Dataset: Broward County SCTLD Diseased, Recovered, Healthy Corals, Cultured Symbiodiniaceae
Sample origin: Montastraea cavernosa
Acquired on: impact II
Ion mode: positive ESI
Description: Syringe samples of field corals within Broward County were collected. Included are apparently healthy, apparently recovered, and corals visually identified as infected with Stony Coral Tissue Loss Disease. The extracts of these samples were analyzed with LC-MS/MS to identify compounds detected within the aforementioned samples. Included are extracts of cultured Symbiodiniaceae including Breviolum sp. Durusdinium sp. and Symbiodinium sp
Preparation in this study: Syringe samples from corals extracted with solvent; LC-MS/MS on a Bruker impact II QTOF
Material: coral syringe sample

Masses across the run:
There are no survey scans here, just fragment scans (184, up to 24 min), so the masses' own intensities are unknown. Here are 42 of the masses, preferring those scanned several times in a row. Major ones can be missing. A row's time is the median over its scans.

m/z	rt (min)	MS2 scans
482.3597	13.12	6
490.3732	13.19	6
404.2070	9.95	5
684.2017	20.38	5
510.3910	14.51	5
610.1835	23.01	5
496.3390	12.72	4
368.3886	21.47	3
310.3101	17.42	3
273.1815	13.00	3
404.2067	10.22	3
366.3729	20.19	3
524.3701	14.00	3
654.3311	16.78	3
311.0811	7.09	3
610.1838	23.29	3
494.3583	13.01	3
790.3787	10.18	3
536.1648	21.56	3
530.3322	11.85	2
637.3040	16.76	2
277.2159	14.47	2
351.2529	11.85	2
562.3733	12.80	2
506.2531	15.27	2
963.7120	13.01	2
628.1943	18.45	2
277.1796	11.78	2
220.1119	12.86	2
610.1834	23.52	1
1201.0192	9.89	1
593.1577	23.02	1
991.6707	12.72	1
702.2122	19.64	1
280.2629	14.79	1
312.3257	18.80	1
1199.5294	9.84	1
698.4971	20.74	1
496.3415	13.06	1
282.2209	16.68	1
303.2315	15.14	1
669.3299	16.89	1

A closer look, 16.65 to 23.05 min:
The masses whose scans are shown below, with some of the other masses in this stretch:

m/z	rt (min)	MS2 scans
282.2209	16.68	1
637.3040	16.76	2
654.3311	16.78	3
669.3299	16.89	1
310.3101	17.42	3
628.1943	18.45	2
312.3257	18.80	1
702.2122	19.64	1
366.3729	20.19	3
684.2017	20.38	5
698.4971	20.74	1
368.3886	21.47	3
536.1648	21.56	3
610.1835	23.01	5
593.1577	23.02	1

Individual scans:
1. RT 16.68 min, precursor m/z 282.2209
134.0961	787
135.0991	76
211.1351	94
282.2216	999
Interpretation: [M+H]+ of C20H27N; best candidate, uncertain: N-phenyl-4-(2,4,4-trimethylpentan-2-yl)aniline, CC(C)(C)CC(C)(C)c1ccc(Nc2ccccc2)cc1. Likely class: Benzene and substituted derivatives.
Candidates for C20H27N [M+H]+, with the chance of each:
- N-phenyl-4-(2,4,4-trimethylpentan-2-yl)aniline, CC(C)(C)CC(C)(C)c1ccc(Nc2ccccc2)cc1 (0.58)
- DBDPA, CC(C)(C)c1ccc(Nc2ccc(C(C)(C)C)cc2)cc1 (0.10)
- 4-(2-methylheptan-2-yl)-N-phenylaniline, CCCCCC(C)(C)c1ccc(Nc2ccccc2)cc1 (0.06)
- none of these (0.26)

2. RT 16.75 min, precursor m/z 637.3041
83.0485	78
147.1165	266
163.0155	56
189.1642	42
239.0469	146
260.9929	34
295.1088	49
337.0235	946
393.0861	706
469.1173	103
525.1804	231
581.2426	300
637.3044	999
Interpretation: Assigned ions: 581.2426 C29H43O8P2+, 393.0861 C15H23O8P2+, 147.1165 C11H15+. [M+H]+ of C33H50O8P2; best candidate, uncertain: CC(C)(C)c1ccc(OP2(=O)OCC3(CO2)COP(=O)(Oc2ccc(C(C)(C)C)cc2C(C)(C)C)OC3)c(C(C)(C)C)c1.
Candidates for C33H50O8P2 [M+H]+, with the chance of each:
- CC(C)(C)c1ccc(OP2(=O)OCC3(CO2)COP(=O)(Oc2ccc(C(C)(C)C)cc2C(C)(C)C)OC3)c(C(C)(C)C)c1 (0.63)
- none of these (0.37)

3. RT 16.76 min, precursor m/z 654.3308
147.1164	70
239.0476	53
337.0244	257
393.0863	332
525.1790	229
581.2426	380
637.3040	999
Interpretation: Comes out with scan 2, and the two masses fit one molecule, C33H50O8P2, as [M+H]+ there and [M+NH4]+ here. Assigned ions: 637.3040 C33H51O8P2+, 581.2426 C29H43O8P2+, 525.1790 C25H35O8P2+, 393.0863 C15H23O8P2+. [M+NH4]+ of C33H50O8P2; best candidate, uncertain: CC(C)(C)c1ccc(OP2(=O)OCC3(CO2)COP(=O)(Oc2ccc(C(C)(C)C)cc2C(C)(C)C)OC3)c(C(C)(C)C)c1.
Candidates for C33H50O8P2 [M+NH4]+, with the chance of each:
- CC(C)(C)c1ccc(OP2(=O)OCC3(CO2)COP(=O)(Oc2ccc(C(C)(C)C)cc2C(C)(C)C)OC3)c(C(C)(C)C)c1 (0.62)
- none of these (0.38)

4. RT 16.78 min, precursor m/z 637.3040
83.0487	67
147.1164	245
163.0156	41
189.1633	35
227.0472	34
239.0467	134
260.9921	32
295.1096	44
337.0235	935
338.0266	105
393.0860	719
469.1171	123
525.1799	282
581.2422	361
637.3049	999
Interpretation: Ion formula probably C33H51O8P2+. This scan alone may not settle the call.

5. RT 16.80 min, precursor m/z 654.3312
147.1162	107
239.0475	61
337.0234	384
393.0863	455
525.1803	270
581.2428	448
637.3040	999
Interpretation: Comes out with scan 2, and the two masses fit one molecule, C33H50O8P2, as [M+H]+ there and [M+NH4]+ here. Assigned ions: 637.3040 C33H51O8P2+, 581.2428 C29H43O8P2+, 393.0863 C15H23O8P2+. [M+NH4]+ of C33H50O8P2; best candidate, uncertain: CC(C)(C)c1ccc(OP2(=O)OCC3(CO2)COP(=O)(Oc2ccc(C(C)(C)C)cc2C(C)(C)C)OC3)c(C(C)(C)C)c1.
Candidates for C33H50O8P2 [M+NH4]+, with the chance of each:
- CC(C)(C)c1ccc(OP2(=O)OCC3(CO2)COP(=O)(Oc2ccc(C(C)(C)C)cc2C(C)(C)C)OC3)c(C(C)(C)C)c1 (0.66)
- none of these (0.34)

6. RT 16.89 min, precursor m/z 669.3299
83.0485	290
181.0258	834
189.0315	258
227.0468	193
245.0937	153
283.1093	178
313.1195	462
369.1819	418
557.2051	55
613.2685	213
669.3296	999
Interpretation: Assigned ions: 369.1819 C19H30O5P+, 181.0258 C5H10O5P+. Likely formula C34H54O9P2 ([M+H]+, ion C34H55O9P2+).
Candidates for C34H54O9P2 [M+H]+, with the chance of each:
- COP(=O)(OCC1(CO)COP(=O)(Oc2ccc(C(C)(C)C)cc2C(C)(C)C)OC1)Oc1ccc(C(C)(C)C)cc1C(C)(C)C (in silico) (0.19)
- none of these (0.81)

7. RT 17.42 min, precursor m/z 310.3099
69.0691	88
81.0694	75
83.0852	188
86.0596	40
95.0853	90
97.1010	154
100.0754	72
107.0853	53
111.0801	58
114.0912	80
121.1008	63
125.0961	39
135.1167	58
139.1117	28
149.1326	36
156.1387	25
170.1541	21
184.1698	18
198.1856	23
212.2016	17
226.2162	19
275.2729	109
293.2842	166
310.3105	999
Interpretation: Fragments: 293.2842 C20H37O+, 83.0852 C6H11+. Likely formula C20H39NO ([M+H]+, ion C20H40NO+).

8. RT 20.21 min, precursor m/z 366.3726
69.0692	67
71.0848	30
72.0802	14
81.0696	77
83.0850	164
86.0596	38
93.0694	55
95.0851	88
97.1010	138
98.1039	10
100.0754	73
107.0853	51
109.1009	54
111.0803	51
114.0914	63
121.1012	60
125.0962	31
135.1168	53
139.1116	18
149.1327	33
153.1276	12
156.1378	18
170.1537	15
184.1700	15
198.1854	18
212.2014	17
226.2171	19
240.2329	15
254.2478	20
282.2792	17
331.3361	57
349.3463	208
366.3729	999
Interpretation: Assigned product ions: 349.3463 C24H45O+, 97.1010 C7H13+, 83.0850 C6H11+. Likely formula C24H47NO ([M+H]+, ion C24H48NO+). Likely class: Fatty Acyls.

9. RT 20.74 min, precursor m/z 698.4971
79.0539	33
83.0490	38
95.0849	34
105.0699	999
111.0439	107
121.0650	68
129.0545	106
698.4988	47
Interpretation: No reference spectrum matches. Tentative formulas, best first: C42H68NO7+, score 0.25. By mass alone: 105.0699 C8H9+.

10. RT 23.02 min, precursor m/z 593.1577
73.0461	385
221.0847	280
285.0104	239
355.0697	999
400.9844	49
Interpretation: Reads as siloxane background ion. This scan alone may not settle the call.

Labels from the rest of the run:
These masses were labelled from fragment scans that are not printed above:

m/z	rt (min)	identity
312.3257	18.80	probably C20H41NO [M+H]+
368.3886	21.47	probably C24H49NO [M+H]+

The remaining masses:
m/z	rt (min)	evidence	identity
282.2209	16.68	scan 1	tentatively N-phenyl-4-(2,4,4-trimethylpentan-2-yl)aniline, C20H27N [M+H]+, usually a lab contaminant
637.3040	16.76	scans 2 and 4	tentatively CC(C)(C)c1ccc(OP2(=O)OCC3(CO2)COP(=O)(Oc2ccc(C(C)(C)C)cc2C(C)(C)C)OC3)c(C(C)(C)C)c1, C33H50O8P2 [M+H]+, usually a lab contaminant
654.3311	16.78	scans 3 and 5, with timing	probably [M+NH4]+ of the molecule that gives 637.3040 (C33H50O8P2), usually a lab contaminant
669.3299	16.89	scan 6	probably C34H54O9P2 [M+H]+
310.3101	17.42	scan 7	probably C20H39NO [M+H]+
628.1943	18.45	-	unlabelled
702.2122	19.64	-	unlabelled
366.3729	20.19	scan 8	probably C24H47NO [M+H]+
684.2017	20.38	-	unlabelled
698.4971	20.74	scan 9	unlabelled
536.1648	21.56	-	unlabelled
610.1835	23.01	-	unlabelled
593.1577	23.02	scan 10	probably a siloxane background ion

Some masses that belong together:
- At 16.76 min, 2 masses probably come from one molecule, tentatively CC(C)(C)c1ccc(OP2(=O)OCC3(CO2)COP(=O)(Oc2ccc(C(C)(C)C)cc2C(C)(C)C)OC3)c(C(C)(C)C)c1 (C33H50O8P2), usually a lab contaminant: 637.3040 [M+H]+ and 654.3311 [M+NH4]+.